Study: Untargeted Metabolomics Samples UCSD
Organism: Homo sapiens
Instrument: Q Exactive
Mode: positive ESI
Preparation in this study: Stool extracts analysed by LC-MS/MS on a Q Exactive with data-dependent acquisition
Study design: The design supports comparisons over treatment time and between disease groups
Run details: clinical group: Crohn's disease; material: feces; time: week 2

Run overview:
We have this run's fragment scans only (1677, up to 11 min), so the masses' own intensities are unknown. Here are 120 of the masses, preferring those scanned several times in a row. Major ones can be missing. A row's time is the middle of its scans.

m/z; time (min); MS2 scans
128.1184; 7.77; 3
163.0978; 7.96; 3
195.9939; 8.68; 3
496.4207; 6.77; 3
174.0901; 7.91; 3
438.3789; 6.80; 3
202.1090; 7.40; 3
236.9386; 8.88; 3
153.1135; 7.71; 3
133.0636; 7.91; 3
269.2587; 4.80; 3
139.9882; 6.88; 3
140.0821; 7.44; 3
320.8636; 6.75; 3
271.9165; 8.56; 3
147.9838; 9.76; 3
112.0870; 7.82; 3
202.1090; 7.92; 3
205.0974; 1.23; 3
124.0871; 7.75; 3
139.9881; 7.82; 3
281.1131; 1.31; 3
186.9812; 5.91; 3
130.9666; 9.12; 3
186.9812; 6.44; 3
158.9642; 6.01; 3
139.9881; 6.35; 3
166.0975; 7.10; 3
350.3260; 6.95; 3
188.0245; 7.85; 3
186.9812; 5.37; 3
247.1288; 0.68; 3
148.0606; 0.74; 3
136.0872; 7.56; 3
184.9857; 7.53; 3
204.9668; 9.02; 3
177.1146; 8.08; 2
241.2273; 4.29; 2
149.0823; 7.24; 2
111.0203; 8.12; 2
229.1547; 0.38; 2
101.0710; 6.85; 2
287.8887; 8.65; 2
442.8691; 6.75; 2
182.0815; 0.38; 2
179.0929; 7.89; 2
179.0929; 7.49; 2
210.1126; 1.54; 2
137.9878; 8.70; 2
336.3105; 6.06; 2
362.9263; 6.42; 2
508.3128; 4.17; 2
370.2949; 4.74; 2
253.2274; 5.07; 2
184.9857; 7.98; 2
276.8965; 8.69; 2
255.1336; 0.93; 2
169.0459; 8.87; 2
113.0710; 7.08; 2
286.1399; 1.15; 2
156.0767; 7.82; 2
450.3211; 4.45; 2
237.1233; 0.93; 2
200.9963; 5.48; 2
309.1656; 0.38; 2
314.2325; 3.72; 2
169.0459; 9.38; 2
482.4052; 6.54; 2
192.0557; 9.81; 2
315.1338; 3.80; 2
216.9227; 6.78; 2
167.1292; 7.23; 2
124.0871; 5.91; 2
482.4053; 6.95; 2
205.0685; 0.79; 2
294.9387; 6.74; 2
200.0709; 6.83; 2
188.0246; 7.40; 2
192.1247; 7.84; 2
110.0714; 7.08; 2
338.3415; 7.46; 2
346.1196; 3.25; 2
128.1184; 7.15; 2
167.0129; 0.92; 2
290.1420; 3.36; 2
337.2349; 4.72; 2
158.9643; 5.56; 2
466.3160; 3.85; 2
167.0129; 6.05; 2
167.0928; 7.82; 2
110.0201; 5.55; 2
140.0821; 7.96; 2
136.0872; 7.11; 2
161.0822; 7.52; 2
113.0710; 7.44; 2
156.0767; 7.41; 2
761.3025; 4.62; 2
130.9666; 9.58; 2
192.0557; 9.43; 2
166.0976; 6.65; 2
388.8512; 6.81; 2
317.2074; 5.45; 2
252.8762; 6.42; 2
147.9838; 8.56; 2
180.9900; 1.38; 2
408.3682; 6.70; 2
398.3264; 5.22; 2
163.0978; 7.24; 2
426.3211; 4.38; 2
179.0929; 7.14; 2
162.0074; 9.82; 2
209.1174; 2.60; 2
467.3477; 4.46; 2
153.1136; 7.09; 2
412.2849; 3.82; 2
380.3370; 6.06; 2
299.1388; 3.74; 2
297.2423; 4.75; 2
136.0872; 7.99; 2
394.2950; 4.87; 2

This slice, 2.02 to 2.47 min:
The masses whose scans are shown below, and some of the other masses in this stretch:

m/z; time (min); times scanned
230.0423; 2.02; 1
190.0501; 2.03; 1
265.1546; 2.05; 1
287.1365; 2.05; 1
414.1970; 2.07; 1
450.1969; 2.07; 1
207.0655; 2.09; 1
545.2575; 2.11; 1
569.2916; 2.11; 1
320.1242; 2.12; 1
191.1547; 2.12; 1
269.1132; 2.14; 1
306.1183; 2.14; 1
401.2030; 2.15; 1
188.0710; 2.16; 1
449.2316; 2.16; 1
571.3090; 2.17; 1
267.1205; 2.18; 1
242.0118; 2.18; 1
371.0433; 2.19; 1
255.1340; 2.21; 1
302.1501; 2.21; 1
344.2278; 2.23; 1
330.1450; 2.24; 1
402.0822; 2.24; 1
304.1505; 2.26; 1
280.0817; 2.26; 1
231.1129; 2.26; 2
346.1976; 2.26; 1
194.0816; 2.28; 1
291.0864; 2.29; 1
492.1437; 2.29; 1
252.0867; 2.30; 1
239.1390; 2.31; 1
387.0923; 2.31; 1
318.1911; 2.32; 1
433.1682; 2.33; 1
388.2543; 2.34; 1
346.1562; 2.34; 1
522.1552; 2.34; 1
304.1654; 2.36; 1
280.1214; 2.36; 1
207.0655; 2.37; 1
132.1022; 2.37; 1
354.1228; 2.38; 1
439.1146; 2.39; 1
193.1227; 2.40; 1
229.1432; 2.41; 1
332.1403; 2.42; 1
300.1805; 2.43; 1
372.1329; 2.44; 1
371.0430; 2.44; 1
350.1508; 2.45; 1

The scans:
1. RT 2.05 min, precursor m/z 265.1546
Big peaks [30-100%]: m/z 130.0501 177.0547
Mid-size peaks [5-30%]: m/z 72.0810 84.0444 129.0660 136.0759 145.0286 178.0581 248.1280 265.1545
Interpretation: The ion is C14H21N2O3+. Confidence 1.00. Likely class: Cinnamic acids and derivatives.
Peak formulas, by exact mass:
  72.0810 C4H10N+
  84.0444 C4H6NO+
  129.0660 C5H9N2O2+
  130.0501 C5H8NO3+
  136.0759 C8H10NO+
  145.0286 C9H5O2+
  177.0547 C10H9O3+ (loss of C4H12N2)
  248.1280 C14H18NO3+ (loss of NH3)
  265.1545 precursor

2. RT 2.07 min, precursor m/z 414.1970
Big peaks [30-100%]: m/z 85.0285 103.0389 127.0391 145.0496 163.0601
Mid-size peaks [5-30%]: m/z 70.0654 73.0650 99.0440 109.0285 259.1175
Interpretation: Likely formula C16H28O11 ([M+NH4]+, ion C16H32NO11+). Confidence 0.98.
Peak formulas, by exact mass:
  73.0650 C4H9O+
  85.0285 C4H5O2+
  99.0440 C5H7O2+
  103.0389 C4H7O3+
  109.0285 C6H5O2+
  127.0391 C6H7O3+
  145.0496 C6H9O4+
  163.0601 C6H11O5+

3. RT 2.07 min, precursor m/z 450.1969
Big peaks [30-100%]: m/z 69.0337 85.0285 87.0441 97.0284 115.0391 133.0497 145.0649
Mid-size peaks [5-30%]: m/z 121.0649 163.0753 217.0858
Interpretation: osmanthuside H, OCC1(O)COC(OCC2OC(OCCc3ccc(O)cc3)C(O)C(O)C2O)C1O or a close isomer (C19H28O11, [M+NH4]+). Confidence 0.92. Likely class: Phenols.
Peak formulas, by exact mass:
  69.0337 C4H5O+
  85.0285 C4H5O2+
  87.0441 C4H7O2+
  97.0284 C5H5O2+
  115.0391 C5H7O3+
  121.0649 C8H9O+
  133.0497 C5H9O4+
  145.0649 C10H9O+
  163.0753 C10H11O2+
  217.0858 C13H13O3+

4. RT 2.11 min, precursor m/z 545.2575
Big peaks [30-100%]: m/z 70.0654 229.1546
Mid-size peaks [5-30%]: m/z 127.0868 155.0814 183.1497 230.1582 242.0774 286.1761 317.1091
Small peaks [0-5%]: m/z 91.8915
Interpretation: Ion formula probably C22H37N6O10+. Confidence 0.66.
Peak formulas, by exact mass:
  70.0654 C4H8N+
  127.0868 C6H11N2O+
  155.0814 C7H11N2O2+
  183.1497 C10H19N2O+
  229.1546 C11H21N2O3+
  242.0774 C9H12N3O5+
  286.1761 C13H24N3O4+
  317.1091 C11H17N4O7+

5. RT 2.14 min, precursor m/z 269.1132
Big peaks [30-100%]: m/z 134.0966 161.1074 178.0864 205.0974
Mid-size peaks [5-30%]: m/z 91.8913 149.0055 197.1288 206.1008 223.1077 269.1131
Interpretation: Likely formula C12H16N2O5 ([M+H]+, ion C12H17N2O5+). Confidence 0.98. Likely class: Carboxylic acids and derivatives.
Peak formulas, by exact mass:
  134.0966 C9H12N+
  161.1074 C10H13N2+
  178.0864 C10H12NO2+ (loss of C2H5NO3)
  197.1288 C10H17N2O2+ (loss of C2O3)
  205.0974 C11H13N2O2+ (loss of CH2O2 + H2O)
  223.1077 C11H15N2O3+ (loss of CH2O2)
  269.1131 precursor
Ranked candidates for C12H16N2O5 [M+H]+:
  NC(CCCCn1c(C=O)ccc1C(=O)O)C(=O)O (in silico), p=0.18
  none of these, p=0.82

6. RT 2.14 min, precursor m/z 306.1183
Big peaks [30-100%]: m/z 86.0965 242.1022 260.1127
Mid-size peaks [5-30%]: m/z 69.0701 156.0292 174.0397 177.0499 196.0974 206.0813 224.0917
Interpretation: The ion is C12H20NO8+. Confidence 1.00. Likely class: Carboxylic acids and derivatives.
Peak formulas, by exact mass:
  69.0701 C5H9+
  86.0965 C5H12N+
  156.0292 C6H6NO4+
  174.0397 C6H8NO5+
  196.0974 C10H14NO3+
  206.0813 C11H12NO3+
  224.0917 C11H14NO4+
  242.1022 C11H16NO5+ (loss of CH2O2 + H2O)
  260.1127 C11H18NO6+ (loss of CH2O2)

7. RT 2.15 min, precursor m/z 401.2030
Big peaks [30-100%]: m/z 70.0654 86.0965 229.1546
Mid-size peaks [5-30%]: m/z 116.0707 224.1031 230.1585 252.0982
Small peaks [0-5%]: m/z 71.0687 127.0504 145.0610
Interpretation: Likely formula C17H28N4O7 ([M+H]+, ion C17H29N4O7+). Confidence 1.00.
Peak formulas, by exact mass:
  70.0654 C4H8N+
  86.0965 C5H12N+
  116.0707 C5H10NO2+
  127.0504 C5H7N2O2+
  145.0610 C5H9N2O3+
  224.1031 C10H14N3O3+
  229.1546 C11H21N2O3+
  252.0982 C11H14N3O4+
Ranked candidates for C17H28N4O7 [M+H]+:
  CCC(C)C(NC(=O)C1CCCN1C(=O)CNC(=O)C(N)CC(=O)O)C(=O)O (in silico), p=0.09
  CC(C)CC(NC(=O)C1CCCN1C(=O)CNC(=O)C(N)CC(=O)O)C(=O)O (in silico), p=0.04
  none of these, p=0.87

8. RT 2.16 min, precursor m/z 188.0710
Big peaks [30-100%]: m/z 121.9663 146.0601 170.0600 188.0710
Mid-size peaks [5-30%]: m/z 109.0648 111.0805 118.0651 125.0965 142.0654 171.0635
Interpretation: The ion is C11H10NO2+. May be an in-source fragment.

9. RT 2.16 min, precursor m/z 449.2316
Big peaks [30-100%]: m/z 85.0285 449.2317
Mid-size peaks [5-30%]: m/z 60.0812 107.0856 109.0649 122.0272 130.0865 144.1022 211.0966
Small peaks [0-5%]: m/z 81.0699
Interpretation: Ranked ion formulas (unconfirmed): C20H37N2O7S+, score 0.67. Assuming C20H37N2O7S+: assigned product ions: 211.0966 C11H15O4+, 144.1022 C7H14NO2+, 130.0865 C6H12NO2+, 122.0272 C3H8NO2S+, 109.0649 C7H9O+, 107.0856 C8H11+, 85.0285 C4H5O2+, 81.0699 C6H9+, 60.0812 C3H10N+.

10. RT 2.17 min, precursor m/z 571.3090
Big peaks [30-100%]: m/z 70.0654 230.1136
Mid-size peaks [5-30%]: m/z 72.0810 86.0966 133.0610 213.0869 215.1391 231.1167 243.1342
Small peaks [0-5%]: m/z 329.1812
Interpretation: Small ions: 86.0966 C5H12N+, 72.0810 C4H10N+, 70.0654 C4H8N+.

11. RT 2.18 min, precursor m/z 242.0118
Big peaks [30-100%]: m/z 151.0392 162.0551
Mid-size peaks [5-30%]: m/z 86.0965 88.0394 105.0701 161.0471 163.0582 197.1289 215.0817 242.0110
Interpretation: Ion formula probably C9H8NO5S+. Confidence 0.57.
Peak formulas, by exact mass:
  151.0392 C8H7O3+ (loss of CHNO2S)
  162.0551 C9H8NO2+ (loss of SO3)
  242.0110 precursor

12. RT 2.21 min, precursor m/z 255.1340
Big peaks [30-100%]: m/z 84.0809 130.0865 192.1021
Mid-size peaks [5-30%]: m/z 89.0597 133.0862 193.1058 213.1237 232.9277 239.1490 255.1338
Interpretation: Likely formula C12H18N2O4 ([M+H]+, ion C12H19N2O4+). Confidence 0.94. Likely class: Carboxylic acids and derivatives.
Peak formulas, by exact mass:
  84.0809 C5H10N+
  89.0597 C4H9O2+
  130.0865 C6H12NO2+
  133.0862 C6H13O3+
  192.1021 C11H14NO2+ (loss of CH5NO2)
  213.1237 C10H17N2O3+ (loss of C2H2O)
  255.1338 precursor
Ranked candidates for C12H18N2O4 [M+H]+:
  Pyridosine, Cc1cc(=O)c(O)cn1CCCCC(N)C(=O)O, p=0.27
  6-(2-acetyl-3-hydroxypyrrol-1-yl)-2-aminohexanoic acid, CC(=O)c1c(O)ccn1CCCCC(N)C(=O)O, p=0.03
  none of these, p=0.70

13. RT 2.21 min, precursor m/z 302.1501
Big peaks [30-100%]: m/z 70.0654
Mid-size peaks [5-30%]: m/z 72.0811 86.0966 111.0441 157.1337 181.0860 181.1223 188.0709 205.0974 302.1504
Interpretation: Likely formula C16H19N3O3 ([M+H]+, ion C16H20N3O3+). Confidence 0.93. Likely class: Carboxylic acids and derivatives.
Peak formulas, by exact mass:
  70.0654 C4H8N+
  72.0811 C4H10N+
  86.0966 C5H12N+
  111.0441 C6H7O2+
  181.0860 C10H13O3+
  181.1223 C11H17O2+
  188.0709 C11H10NO2+
  205.0974 C11H13N2O2+ (loss of C5H7NO)
  302.1504 precursor
Ranked candidates for C16H19N3O3 [M+H]+:
  prolyltryptophan, O=C(O)C(Cc1c[nH]c2ccccc12)NC(=O)C1CCCN1, p=0.47
  none of these, p=0.53

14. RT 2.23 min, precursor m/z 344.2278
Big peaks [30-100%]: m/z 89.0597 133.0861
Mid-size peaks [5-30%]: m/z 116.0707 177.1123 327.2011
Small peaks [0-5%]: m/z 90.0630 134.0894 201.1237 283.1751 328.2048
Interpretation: C14H30O8, seen as [M+NH4]+; assigned to heptaethylene glycol, OCCOCCOCCOCCOCCOCCOCCO. Confidence 0.96. Likely class: Organooxygen compounds.
Peak formulas, by exact mass:
  89.0597 C4H9O2+ (piece *CCOCCO)
  133.0861 C6H13O3+ (piece *CCOCCOCCO)
  177.1123 C8H17O4+ (piece *CCOCCOCCOCCO)
  327.2011 C14H31O8+ (loss of NH3)
Ranked candidates for C14H30O8 [M+NH4]+:
  heptaethylene glycol, OCCOCCOCCOCCOCCOCCOCCO, p=0.96
  none of these, p=0.04

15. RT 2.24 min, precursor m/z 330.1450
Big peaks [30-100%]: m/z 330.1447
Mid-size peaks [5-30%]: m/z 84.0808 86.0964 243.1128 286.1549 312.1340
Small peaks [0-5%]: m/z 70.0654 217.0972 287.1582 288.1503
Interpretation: Likely formula C17H19N3O4 ([M+H]+, ion C17H20N3O4+). Confidence 0.94.
Peak formulas, by exact mass:
  70.0654 C4H8N+
  84.0808 C5H10N+
  86.0964 C5H12N+
  217.0972 C12H13N2O2+
  243.1128 C14H15N2O2+ (loss of C3H5NO2)
  286.1549 C16H20N3O2+ (loss of CO2)
  312.1340 C17H18N3O3+ (loss of H2O)
  330.1447 precursor
Ranked candidates for C17H19N3O4 [M+H]+:
  O=C(O)c1cn(C2CC2)c2cc(N3CCNCC3)c(O)cc2c1=O, p=0.13
  CC1COc2c(N3CCNCC3)ccc3c(=O)c(C(=O)O)cn1c23 (in silico), p=0.03
  none of these, p=0.84

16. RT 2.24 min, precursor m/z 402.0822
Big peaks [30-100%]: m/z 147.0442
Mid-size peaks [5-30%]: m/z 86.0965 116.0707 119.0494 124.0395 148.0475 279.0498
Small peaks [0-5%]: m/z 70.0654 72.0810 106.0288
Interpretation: The ion is C19H16NO9+. Confidence 0.98.
Peak formulas, by exact mass:
  70.0654 C4H8N+
  119.0494 C8H7O+
  124.0395 C6H6NO2+
  147.0442 C9H7O2+
  279.0498 C13H11O7+

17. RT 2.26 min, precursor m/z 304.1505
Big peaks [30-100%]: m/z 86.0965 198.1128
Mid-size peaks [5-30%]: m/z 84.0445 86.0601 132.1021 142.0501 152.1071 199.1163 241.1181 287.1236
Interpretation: Likely formula C12H21N3O6 ([M+H]+, ion C12H22N3O6+). Confidence 0.88. Likely class: Carboxylic acids and derivatives.
Peak formulas, by exact mass:
  84.0445 C4H6NO+
  86.0601 C4H8NO+
  86.0965 C5H12N+
  132.1021 C6H14NO2+
  142.0501 C6H8NO3+
  152.1071 C9H14NO+
  198.1128 C10H16NO3+
  241.1181 C11H17N2O4+ (loss of CH5NO2)
  287.1236 C12H19N2O6+ (loss of NH3)

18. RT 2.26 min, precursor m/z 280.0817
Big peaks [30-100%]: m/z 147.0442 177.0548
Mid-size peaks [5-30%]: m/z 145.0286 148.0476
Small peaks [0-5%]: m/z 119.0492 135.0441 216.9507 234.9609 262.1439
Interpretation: Ion C13H14NO6+; neutral C13H13NO6, RDBE 8; structure open.
Peak formulas, by exact mass:
  119.0492 C8H7O+
  145.0286 C9H5O2+
  147.0442 C9H7O2+
  177.0548 C10H9O3+

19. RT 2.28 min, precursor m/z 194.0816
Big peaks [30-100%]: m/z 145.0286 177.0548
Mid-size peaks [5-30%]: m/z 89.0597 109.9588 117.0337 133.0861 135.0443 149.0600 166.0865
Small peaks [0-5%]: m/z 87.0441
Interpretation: Tentative: Ferulamide (C10H11NO3, [M+H]+), COc1cc(C=CC(N)=O)ccc1O, or a close isomer.
Peak formulas, by exact mass:
  117.0337 C8H5O+ (loss of C2H7NO2)
  135.0443 C8H7O2+ (loss of C2H5NO)
  145.0286 C9H5O2+
  149.0600 C9H9O2+ (loss of CH3NO)
  177.0548 C10H9O3+ (loss of NH3)

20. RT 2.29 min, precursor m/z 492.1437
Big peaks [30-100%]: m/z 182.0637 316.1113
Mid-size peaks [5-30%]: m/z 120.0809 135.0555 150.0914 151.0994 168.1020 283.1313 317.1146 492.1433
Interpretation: Ion formula probably C22H26N3O8S+. Confidence 0.70.
Peak formulas, by exact mass:
  120.0809 C8H10N+
  135.0555 C7H7N2O+
  150.0914 C9H12NO+
  168.1020 C9H14NO2+
  182.0637 C9H12NOS+
  283.1313 C16H17N3O2+•
  316.1113 C16H18N3O2S+
  492.1433 precursor
Ranked candidates for C22H25N3O8S [M+H]+:
  COc1c(C)cnc(CSc2nc3ccc(OC4OC(C(=O)O)C(O)C(O)C4O)cc3[nH]2)c1C (in silico), p=0.17
  none of these, p=0.83

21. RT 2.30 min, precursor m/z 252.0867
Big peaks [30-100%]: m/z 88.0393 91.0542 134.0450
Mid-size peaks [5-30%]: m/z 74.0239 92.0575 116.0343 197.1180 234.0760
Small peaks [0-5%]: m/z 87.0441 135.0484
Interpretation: Level 2: Phenylacetylaspartic acid | C12H13NO5 | [M+H]+ | O=C(O)CC(NC(=O)Cc1ccccc1)C(=O)O. (Organic acids and derivatives > Carboxylic acids and derivatives).
Peak formulas, by exact mass:
  74.0239 C2H4NO2+
  88.0393 C3H6NO2+
  91.0542 C7H7+ benzyl/tropylium
  116.0343 C4H6NO3+
  134.0450 C4H8NO4+ (piece *NC(CC(=O)O)C(=O)O)
  234.0760 C12H12NO4+ (loss of H2O)

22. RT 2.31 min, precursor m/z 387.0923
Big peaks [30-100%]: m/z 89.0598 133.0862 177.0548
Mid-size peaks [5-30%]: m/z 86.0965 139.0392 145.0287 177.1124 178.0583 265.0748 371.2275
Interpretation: Small ions: 139.0392 C7H7O3+, 133.0862 C6H13O3+, 89.0598 C4H9O2+, 86.0965 C5H12N+.

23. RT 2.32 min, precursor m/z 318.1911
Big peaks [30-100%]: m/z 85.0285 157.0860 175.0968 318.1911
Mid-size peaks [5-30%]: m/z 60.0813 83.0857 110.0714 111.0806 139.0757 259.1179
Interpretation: Fragments are those of a acylcarnitine. Mass fits CAR 8:1;O2, C15H27NO6, as [M+H]+.
Peak formulas, by exact mass:
  60.0813 C3H10N+
  83.0857 C6H11+
  85.0285 C4H5O2+
  111.0806 C7H11O+
  139.0757 C8H11O2+
  157.0860 C8H13O3+
  175.0968 C8H15O4+
  259.1179 C12H19O6+ (loss of C3H9N)
  318.1911 precursor

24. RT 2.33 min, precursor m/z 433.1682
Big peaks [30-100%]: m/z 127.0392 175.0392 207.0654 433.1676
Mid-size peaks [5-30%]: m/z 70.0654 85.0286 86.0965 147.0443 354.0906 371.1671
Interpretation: Small ions: 127.0392 C6H7O3+, 86.0965 C5H12N+, 85.0286 C4H5O2+, 70.0654 C4H8N+.

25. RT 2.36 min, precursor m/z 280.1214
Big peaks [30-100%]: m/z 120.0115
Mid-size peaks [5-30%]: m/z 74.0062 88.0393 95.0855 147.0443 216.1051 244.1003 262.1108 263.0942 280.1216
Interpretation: Likely formula C11H21NO5S ([M+H]+, ion C11H22NO5S+). Confidence 0.97.
Peak formulas, by exact mass:
  74.0062 C2H4NS+
  88.0393 C3H6NO2+
  95.0855 C7H11+
  120.0115 C3H6NO2S+
  147.0443 C9H7O2+
  216.1051 C10H18NO2S+ (loss of CH2O2 + H2O)
  244.1003 C11H18NO3S+ (loss of 2 H2O)
  262.1108 C11H20NO4S+ (loss of H2O)
  263.0942 C11H19O5S+ (loss of NH3)
  280.1216 precursor
Ranked candidates for C11H21NO5S [M+H]+:
  CCCCCC(O)C(SCC(N)C(=O)O)C(=O)O (in silico), p=0.15
  none of these, p=0.85

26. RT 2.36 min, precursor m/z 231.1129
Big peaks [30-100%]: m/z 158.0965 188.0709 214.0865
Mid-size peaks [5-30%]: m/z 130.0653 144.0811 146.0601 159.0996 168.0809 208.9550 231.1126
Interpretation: Neutral formula C13H14N2O2 ([M+H]+); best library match Tetrahydroharman-3-carboxylic acid, SMILES CC1NC(C(=O)O)Cc2c1[nH]c1ccccc21.
Peak formulas, by exact mass:
  130.0653 C9H8N+ indolylmethyl (quinolinium)
  144.0811 C10H10N+ (loss of C3H5NO2)
  146.0601 C9H8NO+ (loss of C4H7NO)
  158.0965 C11H12N+ (loss of C2H3NO2)
  168.0809 C12H10N+ (loss of CH5NO2)
  188.0709 C11H10NO2+ (loss of C2H5N)
  214.0865 C13H12NO2+ (loss of NH3)
  231.1126 precursor

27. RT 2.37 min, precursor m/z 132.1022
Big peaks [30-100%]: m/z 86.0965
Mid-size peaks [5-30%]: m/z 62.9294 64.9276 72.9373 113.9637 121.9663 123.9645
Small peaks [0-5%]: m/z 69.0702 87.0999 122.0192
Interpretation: The ion is C6H14NO2+. Confidence 1.00. Likely class: Carboxylic acids and derivatives. May be an in-source fragment.
Peak formulas, by exact mass:
  69.0702 C5H9+ (loss of CH5NO2)
  86.0965 C5H12N+ (loss of CH2O2)

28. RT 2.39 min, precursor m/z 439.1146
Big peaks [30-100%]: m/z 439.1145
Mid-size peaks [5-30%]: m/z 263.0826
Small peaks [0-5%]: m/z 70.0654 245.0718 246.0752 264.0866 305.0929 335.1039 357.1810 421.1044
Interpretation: Ion formula probably C17H24N2NaO8S+. Confidence 0.67.
Peak formulas, by exact mass:
  70.0654 C4H8N+
  245.0718 C11H14N2NaOS+
  263.0826 C11H16N2NaO2S+
  305.0929 C13H18N2NaO3S+
  335.1039 C14H20N2NaO4S+
  421.1044 C17H22N2NaO7S+ (loss of H2O)
  439.1145 precursor

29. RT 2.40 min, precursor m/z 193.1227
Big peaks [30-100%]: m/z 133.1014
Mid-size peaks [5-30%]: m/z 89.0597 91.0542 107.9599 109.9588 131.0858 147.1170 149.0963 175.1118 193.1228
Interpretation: The ion is C12H17O2+. Confidence 1.00.
Peak formulas, by exact mass:
  91.0542 C7H7+
  131.0858 C10H11+ (loss of C2H6O2)
  133.1014 C10H13+ (loss of C2H4O2)
  147.1170 C11H15+ (loss of CH2O2)
  149.0963 C10H13O+ (loss of C2H4O)
  175.1118 C12H15O+ (loss of H2O)
  193.1228 precursor
Ranked candidates:
  Jasmonic acid, CCC=CCC1C(=O)CCC1CC(=O)O as [M+H-H2O]+, p=0.25
  3a,4,5,5a,6,7,8,9b-octahydro-3H-benzo[g][1]benzofuran-2-one, O=C1CC2CCC3CCCC=C3C2O1 as [M+H]+, p=0.08
  none of these, p=0.67

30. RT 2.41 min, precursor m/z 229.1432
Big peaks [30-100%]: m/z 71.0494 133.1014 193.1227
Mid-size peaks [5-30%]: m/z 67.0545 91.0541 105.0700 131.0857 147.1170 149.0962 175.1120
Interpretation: Likely formula C12H20O4 ([M+H]+, ion C12H21O4+). Confidence 0.96.
Peak formulas, by exact mass:
  67.0545 C5H7+
  71.0494 C4H7O+
  91.0541 C7H7+
  105.0700 C8H9+
  131.0857 C10H11+
  133.1014 C10H13+
  147.1170 C11H15+
  149.0962 C10H13O+
  175.1120 C12H15O+ (loss of 3 H2O)
  193.1227 C12H17O2+ (loss of 2 H2O)

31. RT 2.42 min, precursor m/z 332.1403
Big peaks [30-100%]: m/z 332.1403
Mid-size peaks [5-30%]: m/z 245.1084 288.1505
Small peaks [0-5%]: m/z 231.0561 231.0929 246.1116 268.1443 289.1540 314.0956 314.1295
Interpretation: Likely formula C17H18FN3O3 ([M+H]+, ion C17H19FN3O3+). Confidence 0.98. Likely class: Quinolines and derivatives.
Peak formulas, by exact mass:
  231.0561 C12H8FN2O2+
  231.0929 C13H12FN2O+
  268.1443 C16H18N3O+ (loss of CHFO2)
  288.1505 C16H19FN3O+ (loss of CO2)
  314.1295 C17H17FN3O2+ (loss of H2O)
  332.1403 precursor

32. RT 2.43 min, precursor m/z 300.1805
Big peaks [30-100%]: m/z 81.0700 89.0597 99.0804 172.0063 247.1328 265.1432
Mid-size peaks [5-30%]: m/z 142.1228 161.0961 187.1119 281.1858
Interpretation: Likely formula C15H22O5 ([M+NH4]+, ion C15H26NO5+). Confidence 0.99.
Peak formulas, by exact mass:
  81.0700 C6H9+
  89.0597 C4H9O2+
  99.0804 C6H11O+
  161.0961 C11H13O+
  187.1119 C13H15O+
  247.1328 C15H19O3+ (loss of 2 H2O + NH3)
  265.1432 C15H21O4+ (loss of H2O + NH3)

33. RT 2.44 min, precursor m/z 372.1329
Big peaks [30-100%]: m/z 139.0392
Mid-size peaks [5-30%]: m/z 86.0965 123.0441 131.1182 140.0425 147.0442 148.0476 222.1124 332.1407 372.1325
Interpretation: Ion formula probably C17H20FN3NaO4+. This ion alone may not settle the call. Confidence 0.73.
Peak formulas, by exact mass:
  86.0965 C5H12N+
  123.0441 C7H7O2+
  131.1182 C6H15N2O+
  139.0392 C7H7O3+
  147.0442 C9H7O2+
  222.1124 C12H16NO3+
  332.1407 C17H19FN3O3+ (loss of HNaO)
  372.1325 precursor

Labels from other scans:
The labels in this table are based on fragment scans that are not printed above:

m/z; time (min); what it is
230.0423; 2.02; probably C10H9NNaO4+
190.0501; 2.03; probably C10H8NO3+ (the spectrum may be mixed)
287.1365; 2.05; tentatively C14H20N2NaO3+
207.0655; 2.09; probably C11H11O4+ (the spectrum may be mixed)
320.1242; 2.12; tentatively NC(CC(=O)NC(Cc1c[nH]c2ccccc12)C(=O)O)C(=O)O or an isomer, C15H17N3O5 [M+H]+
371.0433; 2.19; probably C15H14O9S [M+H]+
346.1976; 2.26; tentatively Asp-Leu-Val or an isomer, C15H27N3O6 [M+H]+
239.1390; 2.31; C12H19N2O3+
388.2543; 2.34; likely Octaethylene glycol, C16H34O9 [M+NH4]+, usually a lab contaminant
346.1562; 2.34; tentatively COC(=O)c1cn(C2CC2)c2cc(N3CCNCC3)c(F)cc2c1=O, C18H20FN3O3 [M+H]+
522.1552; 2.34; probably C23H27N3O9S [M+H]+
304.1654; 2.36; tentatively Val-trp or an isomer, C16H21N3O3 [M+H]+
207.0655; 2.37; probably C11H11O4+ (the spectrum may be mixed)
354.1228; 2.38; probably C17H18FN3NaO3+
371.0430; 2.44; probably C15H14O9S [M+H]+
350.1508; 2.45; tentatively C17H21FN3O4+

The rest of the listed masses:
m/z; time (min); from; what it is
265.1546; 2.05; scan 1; C14H21N2O3+
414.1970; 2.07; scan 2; probably C16H28O11 [M+NH4]+
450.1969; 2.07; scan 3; osmanthuside H or an isomer, C19H28O11 [M+NH4]+
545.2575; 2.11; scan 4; tentatively C22H37N6O10+
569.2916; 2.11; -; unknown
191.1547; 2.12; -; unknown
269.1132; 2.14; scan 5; probably C12H16N2O5 [M+H]+
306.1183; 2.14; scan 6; C12H20NO8+
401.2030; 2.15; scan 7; probably C17H28N4O7 [M+H]+
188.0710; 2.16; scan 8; probably C11H10NO2+
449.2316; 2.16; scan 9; unknown
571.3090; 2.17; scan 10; unknown
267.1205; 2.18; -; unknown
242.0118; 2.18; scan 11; tentatively C9H8NO5S+
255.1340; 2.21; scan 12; probably C12H18N2O4 [M+H]+
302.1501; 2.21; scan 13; probably C16H19N3O3 [M+H]+
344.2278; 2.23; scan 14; heptaethylene glycol, C14H30O8 [M+NH4]+, usually a lab contaminant
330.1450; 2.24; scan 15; probably C17H19N3O4 [M+H]+
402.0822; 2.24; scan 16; C19H16NO9+
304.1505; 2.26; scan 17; probably C12H21N3O6 [M+H]+
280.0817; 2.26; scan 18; C13H14NO6+
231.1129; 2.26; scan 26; putatively Tetrahydroharman-3-carboxylic acid, C13H14N2O2 [M+H]+
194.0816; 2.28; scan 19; tentatively Ferulamide or an isomer, C10H11NO3 [M+H]+
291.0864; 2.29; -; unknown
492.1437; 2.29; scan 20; tentatively C22H26N3O8S+
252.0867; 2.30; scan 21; putatively Phenylacetylaspartic acid, C12H13NO5 [M+H]+
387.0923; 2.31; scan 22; unknown
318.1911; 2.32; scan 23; CAR 8:1;O2, C15H27NO6 [M+H]+
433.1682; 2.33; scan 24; unknown
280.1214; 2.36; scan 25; probably C11H21NO5S [M+H]+
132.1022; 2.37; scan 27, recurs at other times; C6H14NO2+ (perhaps background, or a peak's tail)
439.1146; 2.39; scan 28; tentatively C17H24N2NaO8S+
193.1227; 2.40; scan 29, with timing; probably [M+H-2H2O]+ of the molecule that gives 229.1432 (C12H20O4)
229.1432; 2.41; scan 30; probably C12H20O4 [M+H]+
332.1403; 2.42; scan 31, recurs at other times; probably C17H18FN3O3 [M+H]+ (perhaps background, or a peak's tail)
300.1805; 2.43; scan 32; probably C15H22O5 [M+NH4]+
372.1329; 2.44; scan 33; tentatively C17H20FN3NaO4+

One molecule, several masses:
- At 2.41 min, 2 masses probably come from one molecule, C12H20O4: 229.1432 [M+H]+ and 193.1227 [M+H-2H2O]+.